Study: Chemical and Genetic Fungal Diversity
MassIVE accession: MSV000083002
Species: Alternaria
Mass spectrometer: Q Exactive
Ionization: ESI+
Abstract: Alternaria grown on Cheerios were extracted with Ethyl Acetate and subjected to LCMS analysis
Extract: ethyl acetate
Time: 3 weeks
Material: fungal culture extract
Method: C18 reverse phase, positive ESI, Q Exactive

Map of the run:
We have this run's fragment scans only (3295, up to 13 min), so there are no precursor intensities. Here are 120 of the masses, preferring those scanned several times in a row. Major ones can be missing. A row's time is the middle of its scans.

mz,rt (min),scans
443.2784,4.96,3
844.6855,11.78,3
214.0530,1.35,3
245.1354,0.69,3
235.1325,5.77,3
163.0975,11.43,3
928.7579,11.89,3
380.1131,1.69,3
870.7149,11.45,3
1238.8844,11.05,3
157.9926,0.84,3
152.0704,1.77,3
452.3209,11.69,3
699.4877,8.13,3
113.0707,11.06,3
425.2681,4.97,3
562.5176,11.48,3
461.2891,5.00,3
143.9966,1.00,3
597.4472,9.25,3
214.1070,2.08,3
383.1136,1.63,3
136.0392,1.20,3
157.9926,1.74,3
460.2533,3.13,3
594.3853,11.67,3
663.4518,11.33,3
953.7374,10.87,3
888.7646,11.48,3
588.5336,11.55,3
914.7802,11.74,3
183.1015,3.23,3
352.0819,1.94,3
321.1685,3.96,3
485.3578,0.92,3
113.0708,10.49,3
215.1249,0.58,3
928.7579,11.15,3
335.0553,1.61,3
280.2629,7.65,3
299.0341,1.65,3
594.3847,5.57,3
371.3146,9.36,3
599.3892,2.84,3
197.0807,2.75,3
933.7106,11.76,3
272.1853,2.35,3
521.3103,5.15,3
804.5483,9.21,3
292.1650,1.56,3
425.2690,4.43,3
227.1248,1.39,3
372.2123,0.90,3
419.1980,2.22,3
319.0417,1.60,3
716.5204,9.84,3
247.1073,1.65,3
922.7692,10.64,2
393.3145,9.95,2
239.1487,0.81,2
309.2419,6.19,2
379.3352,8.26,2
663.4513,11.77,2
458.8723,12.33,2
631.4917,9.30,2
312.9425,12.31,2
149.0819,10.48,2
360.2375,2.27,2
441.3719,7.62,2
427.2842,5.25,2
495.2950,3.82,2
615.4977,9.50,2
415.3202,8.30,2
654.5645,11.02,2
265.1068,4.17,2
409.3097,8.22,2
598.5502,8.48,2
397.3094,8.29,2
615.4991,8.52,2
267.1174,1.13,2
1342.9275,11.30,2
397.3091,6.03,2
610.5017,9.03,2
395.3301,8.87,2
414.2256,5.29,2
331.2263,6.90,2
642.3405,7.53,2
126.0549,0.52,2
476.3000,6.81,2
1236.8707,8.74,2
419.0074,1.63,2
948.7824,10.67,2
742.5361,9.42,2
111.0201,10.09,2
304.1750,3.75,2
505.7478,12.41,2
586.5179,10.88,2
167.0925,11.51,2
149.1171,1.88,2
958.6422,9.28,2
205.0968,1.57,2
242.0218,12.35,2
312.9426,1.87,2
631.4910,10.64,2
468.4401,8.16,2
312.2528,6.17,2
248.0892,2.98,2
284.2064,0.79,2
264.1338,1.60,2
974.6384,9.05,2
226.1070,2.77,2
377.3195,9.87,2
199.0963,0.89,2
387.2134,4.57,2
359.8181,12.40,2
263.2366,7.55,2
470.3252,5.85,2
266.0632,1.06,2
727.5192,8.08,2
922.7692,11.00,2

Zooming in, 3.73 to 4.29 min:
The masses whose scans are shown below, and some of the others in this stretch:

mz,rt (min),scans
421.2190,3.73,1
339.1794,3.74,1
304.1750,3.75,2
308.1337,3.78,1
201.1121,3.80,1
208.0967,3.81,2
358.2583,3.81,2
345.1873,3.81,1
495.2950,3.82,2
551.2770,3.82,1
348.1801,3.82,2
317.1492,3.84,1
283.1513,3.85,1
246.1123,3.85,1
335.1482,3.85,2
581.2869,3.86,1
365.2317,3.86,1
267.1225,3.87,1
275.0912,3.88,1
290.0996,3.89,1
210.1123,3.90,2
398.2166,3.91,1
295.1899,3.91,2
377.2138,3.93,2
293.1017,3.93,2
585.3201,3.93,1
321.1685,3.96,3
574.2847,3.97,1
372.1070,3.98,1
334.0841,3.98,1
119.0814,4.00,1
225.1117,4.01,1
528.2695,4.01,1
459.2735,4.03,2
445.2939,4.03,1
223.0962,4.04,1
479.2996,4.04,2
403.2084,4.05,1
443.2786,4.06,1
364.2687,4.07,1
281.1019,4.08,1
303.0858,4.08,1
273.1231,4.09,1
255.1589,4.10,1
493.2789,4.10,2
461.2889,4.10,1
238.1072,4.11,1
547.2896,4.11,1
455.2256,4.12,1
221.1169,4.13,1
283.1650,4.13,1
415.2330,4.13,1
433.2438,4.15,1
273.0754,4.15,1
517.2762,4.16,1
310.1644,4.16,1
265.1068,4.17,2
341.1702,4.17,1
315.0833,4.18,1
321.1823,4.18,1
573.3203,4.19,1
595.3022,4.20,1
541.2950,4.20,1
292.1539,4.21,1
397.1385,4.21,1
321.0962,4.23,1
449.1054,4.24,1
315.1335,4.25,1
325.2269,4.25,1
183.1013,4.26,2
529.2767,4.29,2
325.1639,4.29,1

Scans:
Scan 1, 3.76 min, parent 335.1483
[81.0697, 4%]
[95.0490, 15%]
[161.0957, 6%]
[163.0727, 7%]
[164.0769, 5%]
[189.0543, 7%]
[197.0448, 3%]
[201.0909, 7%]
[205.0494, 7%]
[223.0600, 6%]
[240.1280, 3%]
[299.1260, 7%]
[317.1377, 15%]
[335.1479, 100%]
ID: C18H23O6+; most likely C18H22O6 as [M+H]+. No structure assigned.
Assigned peaks: 335.1479 C18H23O6+ (precursor); 317.1377 C18H21O5+ loss of H2O; 223.0600 C11H11O5+ loss of C7H12O; 205.0494 C11H9O4+ loss of C7H14O2; 201.0909 C13H13O2+ loss of C5H10O4; 197.0448 C9H9O5+ loss of C9H14O; 189.0543 C11H9O3+ loss of C7H14O3; 161.0957 C11H13O+ loss of C7H10O5; 95.0490 C6H7O+; 81.0697 C6H9+

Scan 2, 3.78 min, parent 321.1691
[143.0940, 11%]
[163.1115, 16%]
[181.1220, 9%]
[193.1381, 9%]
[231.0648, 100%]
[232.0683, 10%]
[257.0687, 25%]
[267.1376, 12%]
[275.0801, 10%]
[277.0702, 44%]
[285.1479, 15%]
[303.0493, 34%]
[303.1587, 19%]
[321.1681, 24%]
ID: Ion formula C18H25O5+; adduct and structure open. This scan alone may not settle the call. Some main peaks are unassigned, so the spectrum may be mixed.

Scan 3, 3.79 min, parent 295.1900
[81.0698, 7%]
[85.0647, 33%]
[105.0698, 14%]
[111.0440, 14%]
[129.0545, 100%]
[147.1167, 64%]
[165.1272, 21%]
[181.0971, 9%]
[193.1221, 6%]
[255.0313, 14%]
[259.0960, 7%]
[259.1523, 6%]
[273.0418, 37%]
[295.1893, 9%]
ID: C17H27O4+; most likely C17H26O4 as [M+H]+. No structure assigned.
Assigned peaks: 295.1893 C17H27O4+ (precursor); 193.1221 C12H17O2+ loss of C5H10O2; 165.1272 C11H17O+ loss of C6H10O3; 147.1167 C11H15+ loss of C6H12O4; 129.0545 C6H9O3+ loss of C11H18O; 111.0440 C6H7O2+ loss of C11H20O2; 105.0698 C8H9+ loss of C9H18O4; 85.0647 C5H9O+; 81.0698 C6H9+

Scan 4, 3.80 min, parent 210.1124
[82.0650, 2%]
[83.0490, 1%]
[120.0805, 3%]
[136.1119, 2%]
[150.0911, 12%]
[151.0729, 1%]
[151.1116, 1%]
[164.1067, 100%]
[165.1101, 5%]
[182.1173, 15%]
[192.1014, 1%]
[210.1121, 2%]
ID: Ion formula C11H16NO3+; adduct and structure open.
Assigned peaks: 210.1121 C11H16NO3+ (precursor); 182.1173 C10H16NO2+ loss of CO; 164.1067 C10H14NO+ loss of CH2O2; 150.0911 C9H12NO+ loss of C2H4O2

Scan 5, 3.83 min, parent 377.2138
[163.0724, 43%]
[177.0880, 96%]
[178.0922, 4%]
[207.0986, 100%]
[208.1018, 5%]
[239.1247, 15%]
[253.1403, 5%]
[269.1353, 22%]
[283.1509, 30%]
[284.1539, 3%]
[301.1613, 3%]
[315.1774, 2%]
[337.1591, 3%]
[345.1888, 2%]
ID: [M+H]+ of C14H28N6O6; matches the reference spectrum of COCN(CO)c1nc(N(COC)COC)nc(N(COC)COC)n1.
Assigned peaks: 301.1613 C11H21N6O4+ loss of C3H8O2; 283.1509 C11H19N6O3+; 207.0986 C8H11N6O+; 177.0880 C7H9N6+; 163.0724 C6H7N6+

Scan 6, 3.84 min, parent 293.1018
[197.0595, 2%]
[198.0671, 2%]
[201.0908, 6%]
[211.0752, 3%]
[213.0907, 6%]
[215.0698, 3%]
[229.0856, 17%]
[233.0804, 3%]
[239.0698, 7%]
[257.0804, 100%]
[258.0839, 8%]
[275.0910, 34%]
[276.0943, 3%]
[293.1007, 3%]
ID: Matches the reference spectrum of Altenuene. Formula C15H16O6, ion [M+H]+, structure COc1cc(O)c2c(c1)C1=CC(O)C(O)CC1(C)OC2=O. Class: Benzopyrans.
Assigned peaks: 293.1007 C15H17O6+ (precursor); 275.0910 C15H15O5+ loss of H2O; 257.0804 C15H13O4+ loss of 2 H2O; 239.0698 C15H11O3+ loss of 3 H2O; 229.0856 C14H13O3+ loss of CH2O2 + H2O; 213.0907 C14H13O2+ loss of CH4O4

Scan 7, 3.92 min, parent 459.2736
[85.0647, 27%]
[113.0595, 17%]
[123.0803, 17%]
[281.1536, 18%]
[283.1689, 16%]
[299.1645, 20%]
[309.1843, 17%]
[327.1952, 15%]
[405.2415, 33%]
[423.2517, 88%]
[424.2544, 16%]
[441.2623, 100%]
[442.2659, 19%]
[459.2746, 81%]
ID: Ion formula C27H39O6+; adduct and structure open. Likely class: Steroids and steroid derivatives.
Assigned peaks: 459.2746 C27H39O6+ (precursor); 441.2623 C27H37O5+ loss of H2O; 423.2517 C27H35O4+ loss of 2 H2O; 405.2415 C27H33O3+ loss of 3 H2O; 327.1952 C21H27O3+ loss of C6H12O3; 309.1843 C21H25O2+ loss of C6H14O4; 299.1645 C19H23O3+ loss of C8H16O3; 283.1689 C19H23O2+ loss of C8H16O4; 281.1536 C19H21O2+ loss of C8H18O4; 123.0803 C8H11O+; 113.0595 C6H9O2+; 85.0647 C5H9O+

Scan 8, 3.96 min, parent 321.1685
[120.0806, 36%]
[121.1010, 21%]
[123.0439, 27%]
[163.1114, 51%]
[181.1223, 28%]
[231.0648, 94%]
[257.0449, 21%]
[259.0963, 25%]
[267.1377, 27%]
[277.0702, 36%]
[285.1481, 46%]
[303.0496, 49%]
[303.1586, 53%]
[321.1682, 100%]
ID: Losses from the precursor: H2O to 303.1586, 2 H2O to 285.1481, 3 H2O to 267.1377. Candidate ion formulas, none certain: C18H25O5+, score 0.78. Top candidate: [M+H]+ of C18H24O5. Under C18H25O5+: fragments: 303.1586 C18H23O4+, 285.1481 C18H21O3+, 267.1377 C18H19O2+, 259.0963 C15H15O4+, 181.1223 C11H17O2+, 163.1114 C11H15O+, 123.0439 C7H7O2+, 121.1010 C9H13+. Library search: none.

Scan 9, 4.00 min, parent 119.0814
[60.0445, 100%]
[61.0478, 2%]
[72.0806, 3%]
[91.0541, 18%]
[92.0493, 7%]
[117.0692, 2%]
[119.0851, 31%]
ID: Ion formula C4H11N2O2+; adduct and structure open.
Assigned peaks: 60.0445 C2H6NO+ loss of C2H5NO

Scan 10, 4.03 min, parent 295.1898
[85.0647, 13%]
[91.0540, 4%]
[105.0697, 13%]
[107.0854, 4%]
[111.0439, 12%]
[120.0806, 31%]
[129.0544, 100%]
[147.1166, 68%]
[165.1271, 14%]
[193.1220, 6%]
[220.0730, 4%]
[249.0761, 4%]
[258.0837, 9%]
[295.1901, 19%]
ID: Fragments with one fitting formula: 165.1271 C11H17O+, 147.1166 C11H15+, 129.0544 C6H9O3+, 120.0806 C8H10N+, 111.0439 C6H7O2+, 105.0697 C8H9+, 85.0647 C5H9O+. Formula: undetermined. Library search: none.

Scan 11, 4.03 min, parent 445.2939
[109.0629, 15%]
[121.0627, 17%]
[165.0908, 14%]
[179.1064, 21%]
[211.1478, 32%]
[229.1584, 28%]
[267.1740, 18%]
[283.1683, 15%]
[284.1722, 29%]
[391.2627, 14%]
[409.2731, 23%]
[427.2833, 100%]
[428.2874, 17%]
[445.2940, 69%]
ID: C27H41O5+; most likely C27H40O5 as [M+H]+. No structure assigned.
Assigned peaks: 445.2940 C27H41O5+ (precursor); 427.2833 C27H39O4+ loss of H2O; 409.2731 C27H37O3+ loss of 2 H2O; 391.2627 C27H35O2+ loss of 3 H2O; 283.1683 C19H23O2+ loss of C8H18O3; 267.1740 C19H23O+ loss of C8H18O4; 229.1584 C16H21O+; 211.1478 C16H19+; 179.1064 C11H15O2+; 165.0908 C10H13O2+

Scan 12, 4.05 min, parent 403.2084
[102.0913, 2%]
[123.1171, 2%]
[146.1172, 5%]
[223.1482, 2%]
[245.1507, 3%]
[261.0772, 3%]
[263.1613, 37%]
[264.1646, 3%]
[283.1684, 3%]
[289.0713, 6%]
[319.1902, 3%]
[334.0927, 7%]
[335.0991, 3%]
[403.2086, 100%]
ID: C21H32NaO6+; most likely C21H32O6 as [M+Na]+. No structure assigned.
Assigned peaks: 403.2086 C21H32NaO6+ (precursor); 319.1902 C19H27O4+ loss of C2H5NaO2; 283.1684 C19H23O2+; 263.1613 C14H24NaO3+ loss of C7H8O3; 245.1507 C14H22NaO2+ loss of C7H10O4; 123.1171 C9H15+

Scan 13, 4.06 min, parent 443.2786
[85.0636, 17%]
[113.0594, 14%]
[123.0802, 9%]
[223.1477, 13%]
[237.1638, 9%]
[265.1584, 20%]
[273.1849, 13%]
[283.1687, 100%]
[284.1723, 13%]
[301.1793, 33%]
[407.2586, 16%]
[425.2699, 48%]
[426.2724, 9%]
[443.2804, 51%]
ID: Ion formula C27H39O5+; adduct and structure open. Likely class: Steroids and steroid derivatives.
Assigned peaks: 443.2804 C27H39O5+ (precursor); 407.2586 C27H35O3+ loss of 2 H2O; 301.1793 C19H25O3+ loss of C8H14O2; 283.1687 C19H23O2+ loss of C8H16O3; 273.1849 C18H25O2+ loss of C9H14O3; 265.1584 C19H21O+ loss of C8H18O4; 237.1638 C18H21+; 223.1477 C17H19+; 123.0802 C8H11O+; 113.0594 C6H9O2+

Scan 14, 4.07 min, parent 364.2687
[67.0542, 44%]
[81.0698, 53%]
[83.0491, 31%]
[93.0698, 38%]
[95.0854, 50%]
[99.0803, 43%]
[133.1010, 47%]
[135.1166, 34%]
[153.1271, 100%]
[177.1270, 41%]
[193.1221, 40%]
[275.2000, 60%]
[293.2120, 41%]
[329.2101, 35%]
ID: A weak lead: FA 18:1;O4, C18H34O6, [M+NH4]+.
Assigned peaks: 275.2000 C18H27O2+; 193.1221 C12H17O2+; 177.1270 C12H17O+; 153.1271 C10H17O+; 135.1166 C10H15+; 133.1010 C10H13+; 99.0803 C6H11O+; 95.0854 C7H11+; 93.0698 C7H9+; 83.0491 C5H7O+; 81.0698 C6H9+; 67.0542 C5H7+

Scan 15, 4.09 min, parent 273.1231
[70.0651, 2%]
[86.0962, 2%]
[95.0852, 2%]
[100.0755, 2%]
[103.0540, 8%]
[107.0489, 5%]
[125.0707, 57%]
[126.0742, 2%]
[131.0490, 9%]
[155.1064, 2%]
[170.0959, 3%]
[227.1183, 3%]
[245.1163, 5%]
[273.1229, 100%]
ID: C15H17N2O3+; most likely C15H16N2O3 as [M+H]+. No structure assigned.
Assigned peaks: 273.1229 C15H17N2O3+ (precursor); 227.1183 C14H15N2O+ loss of CH2O2; 170.0959 C12H12N+ loss of C3H5NO3; 131.0490 C9H7O+ loss of C6H10N2O2; 125.0707 C6H9N2O+ loss of C9H8O2; 107.0489 C7H7O+ loss of C8H10N2O2; 103.0540 C8H7+ loss of C7H10N2O3

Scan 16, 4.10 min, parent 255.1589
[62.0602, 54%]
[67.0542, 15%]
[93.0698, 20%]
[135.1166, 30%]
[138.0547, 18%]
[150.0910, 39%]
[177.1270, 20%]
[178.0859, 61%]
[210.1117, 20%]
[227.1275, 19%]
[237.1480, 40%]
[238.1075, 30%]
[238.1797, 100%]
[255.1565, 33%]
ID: C14H23O4+; most likely C14H22O4 as [M+H]+. No structure assigned.

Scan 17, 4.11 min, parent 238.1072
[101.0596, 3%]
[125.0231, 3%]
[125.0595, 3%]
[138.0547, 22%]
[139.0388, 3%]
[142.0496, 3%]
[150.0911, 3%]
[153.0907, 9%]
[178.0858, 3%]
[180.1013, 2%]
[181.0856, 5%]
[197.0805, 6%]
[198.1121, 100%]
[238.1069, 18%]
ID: C12H16NO4+; most likely C12H16NO4 as [M]+. No structure assigned.
Assigned peaks: 238.1069 C12H16NO4+ (precursor); 197.0805 C10H13O4+ loss of C2H3N; 181.0856 C10H13O3+ loss of C2H3NO; 153.0907 C9H13O2+ loss of C3H3NO2; 138.0547 C7H8NO2+ loss of C5H8O2
Candidates for C12H16NO4 [M]+, with the chance of each: COC(=O)c1ccc[n+](CCCCC(=O)O)c1 (in silico) (12%); other (88%)

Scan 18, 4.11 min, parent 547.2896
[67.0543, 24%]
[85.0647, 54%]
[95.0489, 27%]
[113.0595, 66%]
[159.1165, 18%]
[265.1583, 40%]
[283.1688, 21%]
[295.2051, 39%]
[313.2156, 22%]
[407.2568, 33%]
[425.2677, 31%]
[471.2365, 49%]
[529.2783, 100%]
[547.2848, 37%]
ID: C30H43O9+; most likely C30H42O9 as [M+H]+. No structure assigned.
Assigned peaks: 547.2848 C30H43O9+ (precursor); 529.2783 C30H41O8+ loss of H2O; 471.2365 C27H35O7+ loss of C3H8O2; 425.2677 C27H37O4+ loss of C3H6O5; 407.2568 C27H35O3+ loss of C3H8O6; 313.2156 C21H29O2+; 295.2051 C21H27O+; 283.1688 C19H23O2+; 265.1583 C19H21O+; 159.1165 C12H15+; 113.0595 C6H9O2+; 95.0489 C6H7O+; 85.0647 C5H9O+; 67.0543 C5H7+

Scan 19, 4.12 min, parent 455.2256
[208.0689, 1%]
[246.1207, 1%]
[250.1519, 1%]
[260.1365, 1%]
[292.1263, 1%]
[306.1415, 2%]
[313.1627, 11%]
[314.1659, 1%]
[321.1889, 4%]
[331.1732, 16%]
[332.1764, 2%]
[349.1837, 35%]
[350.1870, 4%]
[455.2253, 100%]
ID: Tentatively CC(C)CC1NC(=O)C(C)N(C)C(=O)CNC(=O)C(C(O)c2ccccc2)N(C)C1=O or a related isomer (C22H32N4O5, [M+Na]+).
Assigned peaks: 455.2253 C22H32N4NaO5+ (precursor); 349.1837 C15H26N4NaO4+ loss of C7H6O; 331.1732 C15H24N4NaO3+ loss of C7H8O2; 321.1889 C14H26N4NaO3+ loss of C8H6O2; 313.1627 C15H22N4NaO2+ loss of C7H10O3; 306.1415 C13H21N3NaO4+ loss of C9H11NO

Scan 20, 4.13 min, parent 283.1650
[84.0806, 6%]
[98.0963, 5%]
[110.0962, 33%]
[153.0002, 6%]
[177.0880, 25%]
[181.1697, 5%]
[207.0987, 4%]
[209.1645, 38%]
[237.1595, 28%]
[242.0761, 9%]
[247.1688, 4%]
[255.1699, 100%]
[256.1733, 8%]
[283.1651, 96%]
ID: C14H23N2O4+; most likely C14H22N2O4 as [M+H]+. No structure assigned. Likely class: Carboxylic acids and derivatives.
Assigned peaks: 283.1651 C14H23N2O4+ (precursor); 255.1699 C13H23N2O3+ loss of CO; 237.1595 C13H21N2O2+ loss of CH2O2; 209.1645 C12H21N2O+ loss of C2H2O3; 181.1697 C11H21N2+ loss of C3H2O4; 110.0962 C7H12N+ loss of C7H11NO4; 98.0963 C6H12N+ loss of C8H11NO4; 84.0806 C5H10N+ loss of C9H13NO4

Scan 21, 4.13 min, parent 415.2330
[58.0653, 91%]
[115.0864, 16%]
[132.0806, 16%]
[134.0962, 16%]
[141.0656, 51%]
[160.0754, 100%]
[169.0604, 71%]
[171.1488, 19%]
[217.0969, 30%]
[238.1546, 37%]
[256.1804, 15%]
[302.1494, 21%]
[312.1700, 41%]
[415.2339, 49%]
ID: Tentatively Tentoxin, CC(C)CC1NC(=O)C(C)N(C)C(=O)CNC(=O)C(=Cc2ccccc2)N(C)C1=O or a related isomer (C22H30N4O4, [M+H]+). Likely class: Carboxylic acids and derivatives.
Assigned peaks: 415.2339 C22H31N4O4+ (precursor); 312.1700 C18H22N3O2+ loss of C4H9NO2; 302.1494 C16H20N3O3+ loss of C6H11NO; 256.1804 C16H22N3+ loss of C6H9NO4; 238.1546 C12H20N3O2+ loss of C10H11NO2; 217.0969 C12H13N2O2+ loss of C10H18N2O2; 171.1488 C9H19N2O+; 169.0604 C7H9N2O3+; 160.0754 C10H10NO+; 141.0656 C6H9N2O2+; 134.0962 C9H12N+; 132.0806 C9H10N+; 115.0864 C5H11N2O+; 58.0653 C3H8N+

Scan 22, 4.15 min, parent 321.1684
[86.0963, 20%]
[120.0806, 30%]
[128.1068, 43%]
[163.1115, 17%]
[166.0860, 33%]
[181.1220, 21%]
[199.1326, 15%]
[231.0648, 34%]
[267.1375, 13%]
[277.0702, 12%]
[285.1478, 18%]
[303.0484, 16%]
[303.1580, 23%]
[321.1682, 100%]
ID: Losses from the precursor: H2O to 303.1580, 2 H2O to 285.1478, 3 H2O to 267.1375. Fragments with one fitting formula: 163.1115 C11H15O+, 128.1068 C7H14NO+, 120.0806 C8H10N+, 86.0963 C5H12N+. Formula: undetermined. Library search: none.

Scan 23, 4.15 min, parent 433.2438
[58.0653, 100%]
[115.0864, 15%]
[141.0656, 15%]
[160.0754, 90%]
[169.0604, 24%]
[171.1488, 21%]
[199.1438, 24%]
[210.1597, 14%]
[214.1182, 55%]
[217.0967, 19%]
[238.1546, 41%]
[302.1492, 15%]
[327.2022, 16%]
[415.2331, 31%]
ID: Elutes with scan 19, and the two masses fit one molecule, C22H32N4O5, as [M+Na]+ there and [M+H]+ here. Tentatively CC(C)CC1NC(=O)C(C)N(C)C(=O)CNC(=O)C(C(O)c2ccccc2)N(C)C1=O or a related isomer (C22H32N4O5, [M+H]+). Likely class: Carboxylic acids and derivatives.
Assigned peaks: 415.2331 C22H31N4O4+ loss of H2O; 327.2022 C15H27N4O4+ loss of C7H6O; 302.1492 C16H20N3O3+ loss of C6H13NO2; 238.1546 C12H20N3O2+ loss of C10H13NO3; 217.0967 C12H13N2O2+; 214.1182 C9H16N3O3+; 210.1597 C11H20N3O+; 199.1438 C10H19N2O2+; 171.1488 C9H19N2O+; 169.0604 C7H9N2O3+; 160.0754 C10H10NO+; 141.0656 C6H9N2O2+; 115.0864 C5H11N2O+; 58.0653 C3H8N+

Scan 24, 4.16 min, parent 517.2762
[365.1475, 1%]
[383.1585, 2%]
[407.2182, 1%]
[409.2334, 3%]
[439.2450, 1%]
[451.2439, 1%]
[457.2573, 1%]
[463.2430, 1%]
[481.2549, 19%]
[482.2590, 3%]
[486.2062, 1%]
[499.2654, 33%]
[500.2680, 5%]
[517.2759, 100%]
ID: C27H42NaO8+; most likely C27H42O8 as [M+Na]+. No structure assigned. Likely class: Steroids and steroid derivatives.
Assigned peaks: 517.2759 C27H42NaO8+ (precursor); 499.2654 C27H40NaO7+ loss of H2O; 409.2334 C24H34NaO4+ loss of C3H8O4

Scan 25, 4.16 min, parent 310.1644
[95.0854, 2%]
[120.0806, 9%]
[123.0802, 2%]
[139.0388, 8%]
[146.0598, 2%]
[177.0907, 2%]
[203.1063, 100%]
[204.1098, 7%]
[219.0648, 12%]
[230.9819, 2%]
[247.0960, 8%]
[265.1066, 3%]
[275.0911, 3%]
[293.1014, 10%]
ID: C16H24NO5+; most likely C16H20O5 as [M+NH4]+. No structure assigned.
Assigned peaks: 247.0960 C14H15O4+; 203.1063 C13H15O2+ loss of C3H9NO3; 139.0388 C7H7O3+ loss of C9H17NO2

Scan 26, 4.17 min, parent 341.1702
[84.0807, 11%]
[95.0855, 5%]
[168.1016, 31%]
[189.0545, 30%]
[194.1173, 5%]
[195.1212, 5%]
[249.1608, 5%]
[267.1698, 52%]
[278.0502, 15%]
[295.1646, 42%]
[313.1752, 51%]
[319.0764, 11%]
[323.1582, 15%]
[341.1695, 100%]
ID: C16H25N2O6+; most likely C16H24N2O6 as [M+H]+. No structure assigned.
Assigned peaks: 341.1695 C16H25N2O6+ (precursor); 313.1752 C15H25N2O5+ loss of CO; 295.1646 C15H23N2O4+ loss of CH2O2; 267.1698 C14H23N2O3+ loss of C2H2O3; 194.1173 C11H16NO2+ loss of C5H9NO4; 168.1016 C9H14NO2+ loss of C7H11NO4; 95.0855 C7H11+; 84.0807 C5H10N+

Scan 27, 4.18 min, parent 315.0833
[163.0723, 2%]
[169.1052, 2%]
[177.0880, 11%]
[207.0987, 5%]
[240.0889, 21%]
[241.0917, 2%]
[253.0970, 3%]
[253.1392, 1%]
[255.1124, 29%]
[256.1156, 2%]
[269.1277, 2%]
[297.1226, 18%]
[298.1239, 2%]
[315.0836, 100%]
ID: Ion formula C15H16NaO6+; adduct and structure open. Another ion of the same compound would help confirm this.

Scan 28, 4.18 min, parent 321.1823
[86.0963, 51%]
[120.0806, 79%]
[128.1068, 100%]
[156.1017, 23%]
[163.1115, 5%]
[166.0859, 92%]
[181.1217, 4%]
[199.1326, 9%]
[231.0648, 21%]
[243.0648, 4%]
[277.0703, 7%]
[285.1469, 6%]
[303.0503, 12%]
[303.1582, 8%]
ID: Fragments with one fitting formula: 156.1017 C8H14NO2+, 128.1068 C7H14NO+, 120.0806 C8H10N+, 86.0963 C5H12N+. Formula: undetermined. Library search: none.

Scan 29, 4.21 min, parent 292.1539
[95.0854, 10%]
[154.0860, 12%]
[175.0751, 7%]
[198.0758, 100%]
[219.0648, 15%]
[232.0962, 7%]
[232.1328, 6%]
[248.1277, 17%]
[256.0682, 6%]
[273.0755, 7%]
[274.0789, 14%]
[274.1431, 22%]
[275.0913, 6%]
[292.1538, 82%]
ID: C16H22NO4+; most likely C16H21NO4 as [M+H]+. No structure assigned.
Assigned peaks: 292.1538 C16H22NO4+ (precursor); 274.1431 C16H20NO3+ loss of H2O; 248.1277 C14H18NO3+ loss of C2H4O; 232.1328 C14H18NO2+ loss of C2H4O2; 232.0962 C13H14NO3+ loss of C3H8O; 219.0648 C12H11O4+ loss of C4H11N; 198.0758 C9H12NO4+ loss of C7H10; 175.0751 C11H11O2+ loss of C5H11NO2; 154.0860 C8H12NO2+ loss of C8H10O2; 95.0854 C7H11+ loss of C9H11NO4

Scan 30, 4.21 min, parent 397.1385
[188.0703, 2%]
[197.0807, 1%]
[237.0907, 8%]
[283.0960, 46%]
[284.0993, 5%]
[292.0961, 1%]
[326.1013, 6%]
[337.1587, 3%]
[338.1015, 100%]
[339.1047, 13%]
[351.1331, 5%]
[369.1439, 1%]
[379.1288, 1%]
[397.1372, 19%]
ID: Tentative composition C21H21N2O6+.
Assigned peaks: 397.1372 C21H21N2O6+ (precursor); 351.1331 C20H19N2O4+ loss of CH2O2; 338.1015 C19H16NO5+ loss of C2H5NO; 326.1013 C18H16NO5+ loss of C3H5NO; 283.0960 C17H15O4+ loss of C4H6N2O2; 237.0907 C16H13O2+ loss of C5H8N2O4

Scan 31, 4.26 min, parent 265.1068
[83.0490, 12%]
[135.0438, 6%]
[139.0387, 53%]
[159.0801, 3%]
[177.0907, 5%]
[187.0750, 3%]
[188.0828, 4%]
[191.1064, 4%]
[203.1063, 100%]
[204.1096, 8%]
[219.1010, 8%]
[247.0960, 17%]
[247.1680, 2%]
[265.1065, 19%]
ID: Ion formula C14H17O5+; adduct and structure open.
Assigned peaks: 265.1065 C14H17O5+ (precursor); 247.0960 C14H15O4+ loss of H2O; 219.1010 C13H15O3+ loss of CH2O2; 203.1063 C13H15O2+ loss of CH2O3; 191.1064 C12H15O2+ loss of C2H2O3; 177.0907 C11H13O2+ loss of C3H4O3; 139.0387 C7H7O3+ loss of C7H10O2; 135.0438 C8H7O2+ loss of C6H10O3; 83.0490 C5H7O+ loss of C9H10O4

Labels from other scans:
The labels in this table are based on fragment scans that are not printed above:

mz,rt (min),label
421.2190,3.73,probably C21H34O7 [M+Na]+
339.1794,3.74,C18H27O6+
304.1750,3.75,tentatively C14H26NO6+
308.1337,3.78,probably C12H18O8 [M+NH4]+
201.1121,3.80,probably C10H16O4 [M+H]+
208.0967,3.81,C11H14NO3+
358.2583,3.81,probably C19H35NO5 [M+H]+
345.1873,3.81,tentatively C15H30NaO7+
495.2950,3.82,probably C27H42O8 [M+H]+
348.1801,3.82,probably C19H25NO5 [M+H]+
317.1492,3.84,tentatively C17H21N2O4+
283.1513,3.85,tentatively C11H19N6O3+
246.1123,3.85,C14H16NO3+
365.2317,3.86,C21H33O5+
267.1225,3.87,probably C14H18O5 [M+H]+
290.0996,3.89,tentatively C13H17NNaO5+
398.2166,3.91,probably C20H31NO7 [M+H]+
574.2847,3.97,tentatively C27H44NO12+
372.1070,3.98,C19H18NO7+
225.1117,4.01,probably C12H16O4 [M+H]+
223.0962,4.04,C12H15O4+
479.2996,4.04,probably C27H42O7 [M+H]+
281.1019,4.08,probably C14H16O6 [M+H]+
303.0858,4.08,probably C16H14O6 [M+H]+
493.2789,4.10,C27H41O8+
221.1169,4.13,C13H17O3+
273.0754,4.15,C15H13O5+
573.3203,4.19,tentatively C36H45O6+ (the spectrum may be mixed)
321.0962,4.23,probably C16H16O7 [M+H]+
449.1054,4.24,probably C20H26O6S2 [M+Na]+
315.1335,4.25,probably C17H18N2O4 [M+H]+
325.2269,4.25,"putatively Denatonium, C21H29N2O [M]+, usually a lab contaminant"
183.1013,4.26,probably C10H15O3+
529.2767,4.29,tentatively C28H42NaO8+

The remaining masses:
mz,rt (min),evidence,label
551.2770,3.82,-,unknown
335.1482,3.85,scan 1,probably C18H22O6 [M+H]+
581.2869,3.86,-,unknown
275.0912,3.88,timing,probably [M+H-H2O]+ of the molecule that gives 293.1017 (putatively Altenuene)
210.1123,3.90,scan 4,C11H16NO3+
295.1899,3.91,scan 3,probably C17H26O4 [M+H]+
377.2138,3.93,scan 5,"putatively COCN(CO)c1nc(N(COC)COC)nc(N(COC)COC)n1, C14H28N6O6 [M+H]+, usually a lab contaminant"
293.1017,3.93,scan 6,"putatively Altenuene, C15H16O6 [M+H]+"
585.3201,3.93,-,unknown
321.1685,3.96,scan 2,probably C18H25O5+ (the spectrum may be mixed)
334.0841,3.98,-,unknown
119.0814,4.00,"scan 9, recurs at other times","C4H11N2O2+ (perhaps background, or a peak's tail)"
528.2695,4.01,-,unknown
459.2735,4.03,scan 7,C27H39O6+
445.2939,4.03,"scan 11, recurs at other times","probably C27H40O5 [M+H]+ (perhaps background, or a peak's tail)"
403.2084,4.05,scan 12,probably C21H32O6 [M+Na]+
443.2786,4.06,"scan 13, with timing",probably [M+H-2H2O]+ of the molecule that gives 479.2996 (C27H42O7)
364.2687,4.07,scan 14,"tentatively FA 18:1;O4, C18H34O6 [M+NH4]+"
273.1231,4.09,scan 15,probably C15H16N2O3 [M+H]+
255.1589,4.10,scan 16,probably C14H22O4 [M+H]+
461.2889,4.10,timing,probably [M+H-H2O]+ of the molecule that gives 479.2996 (C27H42O7)
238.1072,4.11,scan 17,probably C12H16NO4 [M]+
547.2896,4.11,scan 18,probably C30H42O9 [M+H]+
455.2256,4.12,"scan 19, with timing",probably [M+Na]+ of the molecule that gives 433.2438 (C22H32N4O5)
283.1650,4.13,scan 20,probably C14H22N2O4 [M+H]+
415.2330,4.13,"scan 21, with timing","tentatively Tentoxin or an isomer, C22H30N4O4 [M+H]+, though it may just be [M+H-H2O]+ of the molecule that gives 433.2438 (C22H32N4O5)"
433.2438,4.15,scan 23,"tentatively CC(C)CC1NC(=O)C(C)N(C)C(=O)CNC(=O)C(C(O)c2ccccc2)N(C)C1=O or an isomer, C22H32N4O5 [M+H]+"
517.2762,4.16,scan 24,probably C27H42O8 [M+Na]+
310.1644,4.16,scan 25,probably C16H20O5 [M+NH4]+
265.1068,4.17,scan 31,C14H17O5+
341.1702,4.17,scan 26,probably C16H24N2O6 [M+H]+
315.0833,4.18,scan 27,probably C15H16NaO6+
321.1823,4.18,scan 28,unknown
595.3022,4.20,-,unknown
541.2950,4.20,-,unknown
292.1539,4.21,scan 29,probably C16H21NO4 [M+H]+
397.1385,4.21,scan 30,tentatively C21H21N2O6+
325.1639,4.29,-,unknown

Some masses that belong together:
- At 3.93 min, 2 masses probably come from one molecule, putatively Altenuene (C15H16O6): 293.1017 [M+H]+ and 275.0912 [M+H-H2O]+.
- At 4.04 min, 3 masses probably come from one molecule, C27H42O7: 479.2996 [M+H]+, 461.2889 [M+H-H2O]+ and 443.2786 [M+H-2H2O]+.
- At 4.15 min, 2 masses probably come from one molecule, tentatively CC(C)CC1NC(=O)C(C)N(C)C(=O)CNC(=O)C(C(O)c2ccccc2)N(C)C1=O or an isomer (C22H32N4O5): 433.2438 [M+H]+ and 455.2256 [M+Na]+.